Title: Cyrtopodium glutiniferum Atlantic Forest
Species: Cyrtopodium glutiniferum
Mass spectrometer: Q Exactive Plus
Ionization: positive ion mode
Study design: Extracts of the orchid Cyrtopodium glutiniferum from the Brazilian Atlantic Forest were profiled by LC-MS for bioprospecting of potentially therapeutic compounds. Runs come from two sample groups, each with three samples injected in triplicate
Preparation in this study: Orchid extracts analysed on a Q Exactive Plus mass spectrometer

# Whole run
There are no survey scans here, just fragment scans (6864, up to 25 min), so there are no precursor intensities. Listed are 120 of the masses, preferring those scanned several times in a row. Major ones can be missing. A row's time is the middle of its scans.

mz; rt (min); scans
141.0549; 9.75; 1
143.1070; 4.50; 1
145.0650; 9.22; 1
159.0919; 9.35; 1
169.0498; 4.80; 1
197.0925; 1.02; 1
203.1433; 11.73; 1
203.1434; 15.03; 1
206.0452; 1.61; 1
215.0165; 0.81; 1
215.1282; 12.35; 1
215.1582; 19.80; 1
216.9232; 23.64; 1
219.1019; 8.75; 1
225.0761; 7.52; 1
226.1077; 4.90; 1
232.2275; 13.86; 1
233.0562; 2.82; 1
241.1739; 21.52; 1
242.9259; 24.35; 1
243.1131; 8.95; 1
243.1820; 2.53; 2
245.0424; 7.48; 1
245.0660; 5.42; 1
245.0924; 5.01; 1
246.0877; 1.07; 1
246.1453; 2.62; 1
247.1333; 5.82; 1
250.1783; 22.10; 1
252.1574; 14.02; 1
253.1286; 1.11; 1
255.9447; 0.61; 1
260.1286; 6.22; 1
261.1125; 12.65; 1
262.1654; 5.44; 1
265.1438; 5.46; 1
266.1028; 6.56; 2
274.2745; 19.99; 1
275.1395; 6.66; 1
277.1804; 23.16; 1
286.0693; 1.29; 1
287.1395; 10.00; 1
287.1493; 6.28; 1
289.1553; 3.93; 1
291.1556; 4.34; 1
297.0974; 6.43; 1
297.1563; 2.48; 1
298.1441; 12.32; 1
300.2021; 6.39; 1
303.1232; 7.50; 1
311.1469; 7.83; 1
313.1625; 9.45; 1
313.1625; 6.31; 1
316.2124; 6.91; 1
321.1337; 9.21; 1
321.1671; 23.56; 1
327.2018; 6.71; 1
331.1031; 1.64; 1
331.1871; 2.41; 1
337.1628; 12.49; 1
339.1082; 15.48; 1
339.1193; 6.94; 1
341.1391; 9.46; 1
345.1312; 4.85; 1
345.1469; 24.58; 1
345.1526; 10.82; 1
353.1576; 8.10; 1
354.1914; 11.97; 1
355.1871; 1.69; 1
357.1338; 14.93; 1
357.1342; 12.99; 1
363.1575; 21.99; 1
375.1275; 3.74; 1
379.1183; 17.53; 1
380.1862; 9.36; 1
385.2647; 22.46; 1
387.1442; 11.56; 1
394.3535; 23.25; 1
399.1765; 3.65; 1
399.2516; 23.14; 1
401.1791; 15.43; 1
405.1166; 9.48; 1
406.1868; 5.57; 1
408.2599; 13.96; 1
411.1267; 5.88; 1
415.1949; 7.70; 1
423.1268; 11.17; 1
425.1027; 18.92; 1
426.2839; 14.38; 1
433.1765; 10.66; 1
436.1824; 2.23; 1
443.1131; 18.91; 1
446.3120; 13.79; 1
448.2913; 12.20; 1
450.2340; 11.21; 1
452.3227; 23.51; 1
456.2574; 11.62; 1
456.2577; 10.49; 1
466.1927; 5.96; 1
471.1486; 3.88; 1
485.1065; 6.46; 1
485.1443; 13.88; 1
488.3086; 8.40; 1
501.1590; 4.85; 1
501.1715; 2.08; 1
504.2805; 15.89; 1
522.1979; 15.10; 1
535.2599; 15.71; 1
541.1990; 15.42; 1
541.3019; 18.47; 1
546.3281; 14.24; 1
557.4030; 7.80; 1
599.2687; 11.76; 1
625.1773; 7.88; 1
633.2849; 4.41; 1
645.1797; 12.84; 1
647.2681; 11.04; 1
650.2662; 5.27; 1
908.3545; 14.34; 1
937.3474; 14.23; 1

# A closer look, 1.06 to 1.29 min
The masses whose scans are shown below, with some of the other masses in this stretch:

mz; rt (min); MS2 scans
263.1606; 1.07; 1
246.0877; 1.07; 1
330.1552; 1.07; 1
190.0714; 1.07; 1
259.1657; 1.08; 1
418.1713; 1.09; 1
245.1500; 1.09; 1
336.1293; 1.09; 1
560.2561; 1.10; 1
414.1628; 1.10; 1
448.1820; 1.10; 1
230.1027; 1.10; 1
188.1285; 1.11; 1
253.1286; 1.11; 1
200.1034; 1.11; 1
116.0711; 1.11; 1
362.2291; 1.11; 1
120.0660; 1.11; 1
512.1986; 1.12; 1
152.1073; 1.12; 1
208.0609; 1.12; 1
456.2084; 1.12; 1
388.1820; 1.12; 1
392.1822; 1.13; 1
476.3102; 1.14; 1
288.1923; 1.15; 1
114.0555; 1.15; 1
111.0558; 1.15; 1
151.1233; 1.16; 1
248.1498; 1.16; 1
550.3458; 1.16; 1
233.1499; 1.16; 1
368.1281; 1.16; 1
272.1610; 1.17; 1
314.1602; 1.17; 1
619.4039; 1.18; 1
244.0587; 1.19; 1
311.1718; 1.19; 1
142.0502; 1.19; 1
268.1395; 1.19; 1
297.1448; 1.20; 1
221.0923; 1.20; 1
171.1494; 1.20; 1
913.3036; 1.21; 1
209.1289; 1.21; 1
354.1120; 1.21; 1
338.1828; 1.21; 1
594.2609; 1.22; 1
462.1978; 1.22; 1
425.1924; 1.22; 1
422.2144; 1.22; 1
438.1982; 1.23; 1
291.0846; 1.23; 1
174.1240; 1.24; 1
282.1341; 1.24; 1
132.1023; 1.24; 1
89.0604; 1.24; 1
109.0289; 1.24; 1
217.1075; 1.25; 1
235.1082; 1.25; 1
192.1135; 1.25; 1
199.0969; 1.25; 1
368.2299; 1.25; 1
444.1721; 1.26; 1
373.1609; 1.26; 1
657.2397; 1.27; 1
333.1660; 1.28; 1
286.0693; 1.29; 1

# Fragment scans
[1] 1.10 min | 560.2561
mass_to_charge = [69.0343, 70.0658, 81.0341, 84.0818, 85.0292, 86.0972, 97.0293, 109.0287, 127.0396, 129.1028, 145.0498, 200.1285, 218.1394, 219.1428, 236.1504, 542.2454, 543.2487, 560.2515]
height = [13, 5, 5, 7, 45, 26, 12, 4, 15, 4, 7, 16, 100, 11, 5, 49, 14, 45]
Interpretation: Likely formula C22H41NO15 ([M+H]+, ion C22H42NO15+). Class: Organooxygen compounds.
Peaks: 69.0343 C4H5O+; 70.0658 C4H8N+; 81.0341 C5H5O+; 84.0818 C5H10N+; 85.0292 C4H5O2+; 86.0972 C5H12N+; 97.0293 C5H5O2+; 109.0287 C6H5O2+; 127.0396 C6H7O3+; 145.0498 C6H9O4+; 200.1285 C10H18NO3+; 218.1394 C10H20NO4+; 236.1504 C10H22NO5+; 560.2515 C22H42NO15+ precursor

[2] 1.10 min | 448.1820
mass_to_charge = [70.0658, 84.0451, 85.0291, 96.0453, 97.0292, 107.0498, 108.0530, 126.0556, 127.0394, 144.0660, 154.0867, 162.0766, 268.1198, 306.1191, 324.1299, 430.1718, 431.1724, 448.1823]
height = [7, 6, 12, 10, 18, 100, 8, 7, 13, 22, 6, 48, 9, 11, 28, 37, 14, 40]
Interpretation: The ion is C19H30NO11+.
Peaks: 70.0658 C4H8N+; 84.0451 C4H6NO+; 85.0291 C4H5O2+; 96.0453 C5H6NO+; 97.0292 C5H5O2+; 107.0498 C7H7O+; 126.0556 C6H8NO2+; 127.0394 C6H7O3+; 144.0660 C6H10NO3+; 154.0867 C8H12NO2+; 162.0766 C6H12NO4+; 268.1198 C13H18NO5+; 306.1191 C12H20NO8+; 324.1299 C12H22NO9+; 430.1718 C19H28NO10+; 448.1823 C19H30NO11+ precursor

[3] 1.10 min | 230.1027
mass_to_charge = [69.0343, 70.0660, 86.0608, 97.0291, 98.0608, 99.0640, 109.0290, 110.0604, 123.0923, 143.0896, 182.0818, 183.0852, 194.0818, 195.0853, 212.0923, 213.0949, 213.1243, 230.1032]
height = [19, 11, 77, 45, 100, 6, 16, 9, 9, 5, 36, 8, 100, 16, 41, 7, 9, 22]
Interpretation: The ion is C10H16NO5+.
Peaks: 69.0343 C4H5O+; 70.0660 C4H8N+; 86.0608 C4H8NO+; 97.0291 C5H5O2+; 98.0608 C5H8NO+; 109.0290 C6H5O2+; 110.0604 C6H8NO+; 182.0818 C9H12NO3+; 194.0818 C10H12NO3+; 212.0923 C10H14NO4+; 230.1032 C10H16NO5+ precursor

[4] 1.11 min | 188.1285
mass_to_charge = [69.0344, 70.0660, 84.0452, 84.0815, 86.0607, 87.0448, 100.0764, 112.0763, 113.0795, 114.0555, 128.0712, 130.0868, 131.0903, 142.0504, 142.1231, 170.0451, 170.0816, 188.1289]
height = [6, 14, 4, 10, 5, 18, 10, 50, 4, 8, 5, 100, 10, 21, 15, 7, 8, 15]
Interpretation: Likely formula C9H17NO3 ([M+H]+, ion C9H18NO3+). Class: Carboxylic acids and derivatives.
Peaks: 69.0344 C4H5O+; 70.0660 C4H8N+; 84.0452 C4H6NO+; 84.0815 C5H10N+; 86.0607 C4H8NO+; 87.0448 C4H7O2+; 100.0764 C5H10NO+; 112.0763 C6H10NO+; 114.0555 C5H8NO2+; 128.0712 C6H10NO2+; 130.0868 C6H12NO2+; 142.1231 C8H16NO+; 188.1289 C9H18NO3+ precursor

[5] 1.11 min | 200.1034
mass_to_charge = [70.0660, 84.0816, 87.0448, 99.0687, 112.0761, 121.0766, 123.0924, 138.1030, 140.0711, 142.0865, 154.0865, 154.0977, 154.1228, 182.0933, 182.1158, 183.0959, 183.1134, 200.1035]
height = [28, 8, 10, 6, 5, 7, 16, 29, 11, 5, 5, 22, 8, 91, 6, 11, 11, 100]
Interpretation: The ion is C8H14N3O3+.
Peaks: 70.0660 C4H8N+; 84.0816 C5H10N+; 87.0448 C4H7O2+; 112.0761 C6H10NO+; 121.0766 C7H9N2+; 123.0924 C7H11N2+; 138.1030 C7H12N3+; 140.0711 C7H10NO2+; 142.0865 C7H12NO2+; 154.0977 C7H12N3O+; 182.0933 C8H12N3O2+; 200.1035 C8H14N3O3+ precursor

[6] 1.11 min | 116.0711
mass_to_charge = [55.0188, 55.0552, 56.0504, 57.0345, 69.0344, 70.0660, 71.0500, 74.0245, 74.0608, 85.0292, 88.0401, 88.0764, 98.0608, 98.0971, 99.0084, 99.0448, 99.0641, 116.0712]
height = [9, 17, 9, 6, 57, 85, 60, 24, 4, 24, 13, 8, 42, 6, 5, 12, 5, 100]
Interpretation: The ion is C5H10NO2+. May be an in-source fragment.
Peaks: 55.0188 C3H3O+; 55.0552 C4H7+; 56.0504 C3H6N+; 57.0345 C3H5O+; 69.0344 C4H5O+; 70.0660 C4H8N+; 71.0500 C4H7O+; 74.0245 C2H4NO2+; 74.0608 C3H8NO+; 85.0292 C4H5O2+; 88.0401 C3H6NO2+; 88.0764 C4H10NO+; 98.0608 C5H8NO+; 99.0448 C5H7O2+; 116.0712 C5H10NO2+ precursor

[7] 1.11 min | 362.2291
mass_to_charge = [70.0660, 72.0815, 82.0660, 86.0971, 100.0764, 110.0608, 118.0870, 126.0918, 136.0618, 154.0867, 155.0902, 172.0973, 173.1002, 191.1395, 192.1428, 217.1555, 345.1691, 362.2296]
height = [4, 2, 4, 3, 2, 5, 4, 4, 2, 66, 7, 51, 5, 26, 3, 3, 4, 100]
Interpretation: Formula C16H31N3O6 ([M+H]+), rings plus double bonds: 3. No structure assigned.
Peaks: 70.0660 C4H8N+; 82.0660 C5H8N+; 86.0971 C5H12N+; 110.0608 C6H8NO+; 118.0870 C5H12NO2+; 126.0918 C7H12NO+; 154.0867 C8H12NO2+; 172.0973 C8H14NO3+; 191.1395 C8H19N2O3+; 217.1555 C10H21N2O3+; 362.2296 C16H32N3O6+ precursor

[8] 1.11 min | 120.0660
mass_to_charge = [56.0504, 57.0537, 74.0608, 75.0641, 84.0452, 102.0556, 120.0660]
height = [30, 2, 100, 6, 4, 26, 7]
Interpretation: The ion is C4H10NO3+. Class: Carboxylic acids and derivatives. May be an in-source fragment.
Peaks: 56.0504 C3H6N+; 74.0608 C3H8NO+; 84.0452 C4H6NO+; 102.0556 C4H8NO2+; 120.0660 C4H10NO3+ precursor

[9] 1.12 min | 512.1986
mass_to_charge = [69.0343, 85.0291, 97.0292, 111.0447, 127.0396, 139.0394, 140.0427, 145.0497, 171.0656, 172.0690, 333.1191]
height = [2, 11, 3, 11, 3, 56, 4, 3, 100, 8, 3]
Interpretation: Likely formula C20H30O14 ([M+NH4]+, ion C20H34NO14+).
Peaks: 85.0291 C4H5O2+; 111.0447 C6H7O2+; 139.0394 C7H7O3+; 171.0656 C8H11O4+

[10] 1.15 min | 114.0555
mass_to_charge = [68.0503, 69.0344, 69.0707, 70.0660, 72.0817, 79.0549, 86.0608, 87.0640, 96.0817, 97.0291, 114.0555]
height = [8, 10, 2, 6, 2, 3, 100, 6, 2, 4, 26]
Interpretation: The ion is C5H8NO2+.
Peaks: 68.0503 C4H6N+; 69.0344 C4H5O+; 70.0660 C4H8N+; 86.0608 C4H8NO+; 114.0555 C5H8NO2+ precursor
Chance of each structure: Glutarimide, O=C1CCCC(=O)N1 as [M+H]+, p=4%; glutaramic acid, NC(=O)CCCC(=O)O as [M+H-H2O]+, p=4%; 5-aminolevulinic acid, NCC(=O)CCC(=O)O as [M+H-H2O]+, p=3%; none of these, p=89%

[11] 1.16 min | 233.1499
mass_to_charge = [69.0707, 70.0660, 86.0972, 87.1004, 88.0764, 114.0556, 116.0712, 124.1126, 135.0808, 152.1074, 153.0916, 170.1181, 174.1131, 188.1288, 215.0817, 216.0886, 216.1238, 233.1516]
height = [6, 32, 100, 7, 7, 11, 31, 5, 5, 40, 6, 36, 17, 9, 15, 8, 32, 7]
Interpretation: The ion is C10H21N2O4+. Class: Carboxylic acids and derivatives.
Peaks: 69.0707 C5H9+; 70.0660 C4H8N+; 86.0972 C5H12N+; 88.0764 C4H10NO+; 114.0556 C5H8NO2+; 116.0712 C5H10NO2+; 124.1126 C8H14N+; 135.0808 C9H11O+; 152.1074 C9H14NO+; 153.0916 C9H13O2+; 170.1181 C9H16NO2+; 174.1131 C8H16NO3+; 188.1288 C9H18NO3+; 216.1238 C10H18NO4+; 233.1516 C10H21N2O4+ precursor

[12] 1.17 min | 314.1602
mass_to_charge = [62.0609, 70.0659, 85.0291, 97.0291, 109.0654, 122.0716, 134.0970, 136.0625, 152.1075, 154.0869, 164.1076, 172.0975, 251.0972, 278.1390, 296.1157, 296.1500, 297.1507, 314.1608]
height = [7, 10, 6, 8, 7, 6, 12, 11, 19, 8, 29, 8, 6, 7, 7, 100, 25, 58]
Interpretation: Likely formula C15H23NO6 ([M+H]+, ion C15H24NO6+).
Peaks: 62.0609 C2H8NO+; 70.0659 C4H8N+; 85.0291 C4H5O2+; 97.0291 C5H5O2+; 109.0654 C7H9O+; 134.0970 C9H12N+; 152.1075 C9H14NO+; 154.0869 C8H12NO2+; 164.1076 C10H14NO+; 172.0975 C8H14NO3+; 296.1500 C15H22NO5+; 314.1608 C15H24NO6+ precursor

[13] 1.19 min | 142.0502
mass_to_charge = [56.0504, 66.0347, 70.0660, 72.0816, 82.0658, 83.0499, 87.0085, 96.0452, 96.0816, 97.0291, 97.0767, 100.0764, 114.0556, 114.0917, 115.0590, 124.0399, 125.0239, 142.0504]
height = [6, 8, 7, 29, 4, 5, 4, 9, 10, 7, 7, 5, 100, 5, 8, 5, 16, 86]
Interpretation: The ion is C6H8NO3+.
Peaks: 56.0504 C3H6N+; 66.0347 C4H4N+; 70.0660 C4H8N+; 83.0499 C5H7O+; 87.0085 C3H3O3+; 96.0452 C5H6NO+; 97.0291 C5H5O2+; 114.0556 C5H8NO2+; 124.0399 C6H6NO2+; 125.0239 C6H5O3+; 142.0504 C6H8NO3+ precursor

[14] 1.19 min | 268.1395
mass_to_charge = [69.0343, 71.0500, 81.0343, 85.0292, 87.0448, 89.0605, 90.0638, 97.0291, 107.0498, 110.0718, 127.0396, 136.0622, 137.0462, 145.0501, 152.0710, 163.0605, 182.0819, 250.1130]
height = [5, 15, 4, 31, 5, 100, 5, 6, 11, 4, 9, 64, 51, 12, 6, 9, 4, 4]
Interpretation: Likely formula C10H18O7 ([M+NH4]+, ion C10H22NO7+).
Peaks: 69.0343 C4H5O+; 71.0500 C4H7O+; 81.0343 C5H5O+; 85.0292 C4H5O2+; 87.0448 C4H7O2+; 89.0605 C4H9O2+; 97.0291 C5H5O2+; 107.0498 C7H7O+; 127.0396 C6H7O3+; 145.0501 C6H9O4+; 152.0710 C8H10NO2+; 163.0605 C6H11O5+; 182.0819 C9H12NO3+
Chance of each structure for C10H18O7 [M+NH4]+: CC(=O)CCOC1OC(CO)C(O)C(O)C1O (in silico), p=5%; 3,4-epoxybutyl-alpha-glucopyranoside, OCC1OC(OCCC2CO2)C(O)C(O)C1O, p=4%; CC(=O)C(C)OC1OC(CO)C(O)C(O)C1O (in silico), p=3%; none of these, p=88%

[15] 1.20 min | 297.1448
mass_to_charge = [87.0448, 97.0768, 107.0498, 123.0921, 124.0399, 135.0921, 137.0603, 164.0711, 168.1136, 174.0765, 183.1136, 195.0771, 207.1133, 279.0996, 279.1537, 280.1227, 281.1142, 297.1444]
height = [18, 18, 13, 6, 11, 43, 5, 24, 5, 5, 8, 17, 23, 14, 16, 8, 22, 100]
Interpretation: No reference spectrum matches. Ranked ion formulas (unconfirmed): C14H21N2O5+, score 0.44. Losses from the precursor: C6H10O5 to 135.0921. Low-mass fragments fit 168.1136 C8H14N3O+, 137.0603 C8H9O2+, 135.0921 C8H11N2+, 124.0399 C6H6NO2+, 123.0921 C7H11N2+, 107.0498 C7H7O+, 97.0768 C5H9N2+, 87.0448 C4H7O2+.

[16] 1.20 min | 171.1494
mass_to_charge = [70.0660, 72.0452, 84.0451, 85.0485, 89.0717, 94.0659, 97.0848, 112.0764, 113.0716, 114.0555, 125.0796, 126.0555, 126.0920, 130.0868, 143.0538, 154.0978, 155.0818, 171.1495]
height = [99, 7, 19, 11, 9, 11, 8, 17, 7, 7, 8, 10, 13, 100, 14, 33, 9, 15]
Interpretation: Tentative composition C9H19N2O+.

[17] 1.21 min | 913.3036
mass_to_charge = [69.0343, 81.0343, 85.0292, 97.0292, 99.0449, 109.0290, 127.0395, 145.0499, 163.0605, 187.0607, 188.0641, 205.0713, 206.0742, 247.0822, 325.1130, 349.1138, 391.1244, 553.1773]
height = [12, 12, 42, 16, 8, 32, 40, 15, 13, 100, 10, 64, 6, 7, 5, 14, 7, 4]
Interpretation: Likely formula C34H56O28 ([M+H]+, ion C34H57O28+). Class: Organooxygen compounds.
Peaks: 69.0343 C4H5O+; 81.0343 C5H5O+; 85.0292 C4H5O2+; 97.0292 C5H5O2+; 99.0449 C5H7O2+; 109.0290 C6H5O2+; 127.0395 C6H7O3+; 145.0499 C6H9O4+; 163.0605 C6H11O5+; 187.0607 C8H11O5+; 205.0713 C8H13O6+; 247.0822 C10H15O7+; 349.1138 C14H21O10+; 391.1244 C16H23O11+

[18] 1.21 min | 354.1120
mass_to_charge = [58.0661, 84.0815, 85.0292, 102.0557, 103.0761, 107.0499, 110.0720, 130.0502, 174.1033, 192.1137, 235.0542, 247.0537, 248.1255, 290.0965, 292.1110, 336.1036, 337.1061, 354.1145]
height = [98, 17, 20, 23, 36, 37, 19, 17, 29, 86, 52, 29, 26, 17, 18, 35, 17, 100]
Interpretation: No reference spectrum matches. No confident formula. Losses from the precursor: H2O to 336.1036, CH2O2 + H2O to 290.0965. Low-mass fragments fit 174.1033 C10H12N3+, 130.0502 C5H8NO3+, 110.0720 C5H8N3+, 107.0499 C7H7O+, 103.0761 C5H11O2+, 102.0557 C4H8NO2+, 85.0292 C4H5O2+, 84.0815 C5H10N+.

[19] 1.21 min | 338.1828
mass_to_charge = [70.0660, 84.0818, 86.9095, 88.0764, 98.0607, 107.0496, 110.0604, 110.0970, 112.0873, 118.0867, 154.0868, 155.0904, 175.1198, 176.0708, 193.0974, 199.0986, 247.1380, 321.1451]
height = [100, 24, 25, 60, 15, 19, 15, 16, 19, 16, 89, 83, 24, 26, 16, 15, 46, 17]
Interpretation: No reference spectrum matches. No confident formula. Low-mass fragments fit 154.0868 C8H12NO2+, 118.0867 C5H12NO2+, 112.0873 C5H10N3+, 110.0970 C7H12N+, 110.0604 C6H8NO+, 107.0496 C7H7O+, 98.0607 C5H8NO+, 88.0764 C4H10NO+.

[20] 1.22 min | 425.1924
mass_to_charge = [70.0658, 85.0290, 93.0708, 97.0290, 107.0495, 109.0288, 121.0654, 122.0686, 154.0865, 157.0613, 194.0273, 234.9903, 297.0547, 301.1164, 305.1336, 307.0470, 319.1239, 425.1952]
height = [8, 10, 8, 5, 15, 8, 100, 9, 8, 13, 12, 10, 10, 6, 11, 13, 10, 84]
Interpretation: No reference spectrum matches. Ranked ion formulas (unconfirmed): C20H29N2O8+, score 0.29. Low-mass fragments fit 157.0613 C6H9N2O3+, 121.0654 C8H9O+, 109.0288 C6H5O2+, 107.0495 C7H7O+, 93.0708 C7H9+, 85.0290 C4H5O2+, 70.0658 C4H8N+.

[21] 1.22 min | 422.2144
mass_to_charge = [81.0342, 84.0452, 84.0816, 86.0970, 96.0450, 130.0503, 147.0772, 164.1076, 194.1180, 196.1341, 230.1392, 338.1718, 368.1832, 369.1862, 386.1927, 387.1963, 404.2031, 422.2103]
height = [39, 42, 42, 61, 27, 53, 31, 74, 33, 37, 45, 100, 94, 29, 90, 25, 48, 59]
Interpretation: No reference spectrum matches. No confident formula. Losses from the precursor: 3 H2O to 368.1832. Low-mass fragments fit 164.1076 C10H14NO+, 147.0772 C5H11N2O3+, 130.0503 C5H8NO3+, 96.0450 C5H6NO+, 86.0970 C5H12N+, 84.0816 C5H10N+, 84.0452 C4H6NO+, 81.0342 C5H5O+.

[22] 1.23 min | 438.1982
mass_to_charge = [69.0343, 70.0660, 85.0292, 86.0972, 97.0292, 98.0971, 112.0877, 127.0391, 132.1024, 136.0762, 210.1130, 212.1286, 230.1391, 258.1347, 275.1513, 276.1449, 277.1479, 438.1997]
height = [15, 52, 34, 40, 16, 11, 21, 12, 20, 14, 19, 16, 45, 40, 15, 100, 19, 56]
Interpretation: The ion is C18H32NO11+.
Peaks: 69.0343 C4H5O+; 70.0660 C4H8N+; 85.0292 C4H5O2+; 86.0972 C5H12N+; 97.0292 C5H5O2+; 98.0971 C6H12N+; 127.0391 C6H7O3+; 132.1024 C6H14NO2+; 136.0762 C8H10NO+; 210.1130 C11H16NO3+; 212.1286 C11H18NO3+; 230.1391 C11H20NO4+; 258.1347 C12H20NO5+; 275.1513 C13H23O6+; 276.1449 C12H22NO6+; 438.1997 C18H32NO11+ precursor
Chance of each structure for C18H33NO12 [M+H-H2O]+: CC(C)CC(NCC1(O)OC(CO)C(OC2OC(CO)C(O)C(O)C2O)C1O)C(=O)O, p=10%; CC(C)CC(NCC1(O)OCC(O)C(OC2OC(CO)C(O)C(O)C2O)C1O)C(=O)O, p=4%; none of these, p=86%

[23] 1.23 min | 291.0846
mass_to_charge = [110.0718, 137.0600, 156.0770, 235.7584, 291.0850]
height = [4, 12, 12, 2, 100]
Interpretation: Tentative composition C13H16NaO6+. Another ion of the same compound would help confirm this.

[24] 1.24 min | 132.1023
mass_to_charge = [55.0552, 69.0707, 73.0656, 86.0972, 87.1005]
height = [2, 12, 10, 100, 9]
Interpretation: Tentatively Leucine, CC(C)CC(N)C(=O)O or a related isomer (C6H13NO2, [M+H]+). Class: Carboxylic acids and derivatives.
Peaks: 69.0707 C5H9+; 73.0656 C4H9O+; 86.0972 C5H12N+

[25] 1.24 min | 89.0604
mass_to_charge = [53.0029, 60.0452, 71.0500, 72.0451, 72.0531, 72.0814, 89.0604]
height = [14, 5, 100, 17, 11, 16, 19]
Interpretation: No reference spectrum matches. No confident formula. Losses from the precursor: H2O to 71.0500. Low-mass fragments fit 71.0500 C4H7O+.

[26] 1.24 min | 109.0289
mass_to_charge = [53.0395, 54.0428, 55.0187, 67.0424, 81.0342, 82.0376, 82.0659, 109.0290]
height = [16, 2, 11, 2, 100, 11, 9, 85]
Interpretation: The ion is C6H5O2+.
Peaks: 53.0395 C4H5+; 55.0187 C3H3O+; 81.0342 C5H5O+; 109.0290 C6H5O2+ precursor
Chance of each structure: 1,4-benzoquinone, O=C1C=CC(=O)C=C1 as [M+H]+, p=27%; 5-Hydroxymethyl-2-furancarboxaldehyde, O=Cc1ccc(CO)o1 as [M+H-H2O]+, p=10%; 1,2-Benzoquinone, O=C1C=CC=CC1=O as [M+H]+, p=6%; none of these, p=57%

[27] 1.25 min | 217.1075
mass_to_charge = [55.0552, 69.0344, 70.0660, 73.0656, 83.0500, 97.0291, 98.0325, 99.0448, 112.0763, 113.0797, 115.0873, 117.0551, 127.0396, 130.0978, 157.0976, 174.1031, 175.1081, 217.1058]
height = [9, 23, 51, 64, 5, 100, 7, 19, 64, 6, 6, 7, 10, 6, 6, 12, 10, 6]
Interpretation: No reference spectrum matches. No confident formula. Losses from the precursor: HNCO to 174.1031. Low-mass fragments fit 174.1031 C10H12N3+, 157.0976 C7H13N2O2+, 127.0396 C6H7O3+, 117.0551 C5H9O3+, 115.0873 C5H11N2O+, 112.0763 C6H10NO+, 99.0448 C5H7O2+, 97.0291 C5H5O2+, 83.0500 C5H7O+, 73.0656 C4H9O+.

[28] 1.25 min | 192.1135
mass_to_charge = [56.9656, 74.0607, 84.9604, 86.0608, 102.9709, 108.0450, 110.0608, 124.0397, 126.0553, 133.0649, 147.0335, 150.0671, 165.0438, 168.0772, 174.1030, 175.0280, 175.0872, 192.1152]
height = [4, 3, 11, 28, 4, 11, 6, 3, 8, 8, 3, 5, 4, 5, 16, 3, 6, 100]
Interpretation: Tentative composition C10H14N3O+.
Peaks: 74.0607 C3H8NO+; 86.0608 C4H8NO+; 108.0450 C6H6NO+; 110.0608 C6H8NO+; 133.0649 C9H9O+; 150.0671 C7H8N3O+; 174.1030 C10H12N3+; 175.0872 C10H11N2O+; 192.1152 C10H14N3O+ precursor

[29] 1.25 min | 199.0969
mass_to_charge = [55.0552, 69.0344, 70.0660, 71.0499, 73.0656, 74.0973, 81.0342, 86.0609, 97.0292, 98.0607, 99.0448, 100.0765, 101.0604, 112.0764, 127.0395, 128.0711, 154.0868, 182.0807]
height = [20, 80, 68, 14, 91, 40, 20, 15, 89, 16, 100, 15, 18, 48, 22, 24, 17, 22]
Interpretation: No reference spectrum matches. No confident formula. Low-mass fragments fit 154.0868 C8H12NO2+, 128.0711 C6H10NO2+, 127.0395 C6H7O3+, 101.0604 C5H9O2+, 99.0448 C5H7O2+, 97.0292 C5H5O2+, 81.0342 C5H5O+, 73.0656 C4H9O+, 71.0499 C4H7O+.

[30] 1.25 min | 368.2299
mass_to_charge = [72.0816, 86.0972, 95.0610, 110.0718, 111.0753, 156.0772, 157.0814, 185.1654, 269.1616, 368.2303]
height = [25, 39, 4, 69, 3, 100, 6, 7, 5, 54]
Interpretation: Likely formula C17H29N5O4 ([M+H]+, ion C17H30N5O4+). Class: Polypeptides.
Peaks: 72.0816 C4H10N+; 86.0972 C5H12N+; 110.0718 C5H8N3+; 156.0772 C6H10N3O2+; 185.1654 C10H21N2O+; 269.1616 C12H21N4O3+; 368.2303 C17H30N5O4+ precursor

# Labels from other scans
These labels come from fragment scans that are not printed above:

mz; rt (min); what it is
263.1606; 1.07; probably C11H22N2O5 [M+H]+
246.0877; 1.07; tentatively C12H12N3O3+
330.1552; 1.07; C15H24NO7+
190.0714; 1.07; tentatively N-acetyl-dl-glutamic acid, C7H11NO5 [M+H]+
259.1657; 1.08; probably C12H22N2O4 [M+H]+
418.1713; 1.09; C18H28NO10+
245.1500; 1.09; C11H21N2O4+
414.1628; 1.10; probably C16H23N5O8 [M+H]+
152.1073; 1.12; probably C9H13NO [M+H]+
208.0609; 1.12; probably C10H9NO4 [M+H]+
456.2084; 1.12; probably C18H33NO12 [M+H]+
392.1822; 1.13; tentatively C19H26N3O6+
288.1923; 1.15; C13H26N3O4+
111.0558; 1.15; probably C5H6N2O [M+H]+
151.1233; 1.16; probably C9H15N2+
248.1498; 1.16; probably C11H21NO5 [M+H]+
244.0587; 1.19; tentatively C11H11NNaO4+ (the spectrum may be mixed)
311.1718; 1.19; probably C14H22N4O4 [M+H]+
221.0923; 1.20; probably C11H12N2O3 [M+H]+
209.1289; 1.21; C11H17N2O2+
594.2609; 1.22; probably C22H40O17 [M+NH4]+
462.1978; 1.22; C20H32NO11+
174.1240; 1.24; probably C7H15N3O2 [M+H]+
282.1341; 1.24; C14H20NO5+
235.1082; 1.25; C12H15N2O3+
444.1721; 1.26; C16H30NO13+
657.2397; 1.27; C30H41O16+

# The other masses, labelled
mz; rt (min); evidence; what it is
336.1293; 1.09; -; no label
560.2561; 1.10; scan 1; probably C22H41NO15 [M+H]+
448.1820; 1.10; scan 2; C19H30NO11+
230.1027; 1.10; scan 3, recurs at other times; C10H16NO5+ (perhaps background, or a peak's tail)
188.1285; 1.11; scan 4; probably C9H17NO3 [M+H]+
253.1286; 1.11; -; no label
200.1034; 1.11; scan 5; C8H14N3O3+
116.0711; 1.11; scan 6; C5H10NO2+
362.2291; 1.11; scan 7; probably C16H31N3O6 [M+H]+
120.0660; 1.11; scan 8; C4H10NO3+
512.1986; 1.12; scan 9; probably C20H30O14 [M+NH4]+
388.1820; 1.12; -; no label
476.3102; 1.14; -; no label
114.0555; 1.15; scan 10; C5H8NO2+
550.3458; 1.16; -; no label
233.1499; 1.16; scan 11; C10H21N2O4+
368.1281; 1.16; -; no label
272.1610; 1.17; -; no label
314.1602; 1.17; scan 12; probably C15H23NO6 [M+H]+
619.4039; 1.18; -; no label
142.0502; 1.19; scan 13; C6H8NO3+
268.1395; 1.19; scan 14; probably C10H18O7 [M+NH4]+
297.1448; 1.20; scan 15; no label
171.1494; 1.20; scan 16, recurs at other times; tentatively C9H19N2O+ (perhaps background, or a peak's tail)
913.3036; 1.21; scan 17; probably C34H56O28 [M+H]+
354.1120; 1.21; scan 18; no label
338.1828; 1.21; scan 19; no label
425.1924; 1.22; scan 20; no label
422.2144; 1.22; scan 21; no label
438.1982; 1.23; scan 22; C18H32NO11+
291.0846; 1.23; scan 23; tentatively C13H16NaO6+
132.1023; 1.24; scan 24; tentatively Leucine or an isomer, C6H13NO2 [M+H]+
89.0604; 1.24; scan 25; no label
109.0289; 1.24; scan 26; C6H5O2+
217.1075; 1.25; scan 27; no label
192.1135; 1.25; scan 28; tentatively C10H14N3O+
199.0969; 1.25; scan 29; no label
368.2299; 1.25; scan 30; probably C17H29N5O4 [M+H]+
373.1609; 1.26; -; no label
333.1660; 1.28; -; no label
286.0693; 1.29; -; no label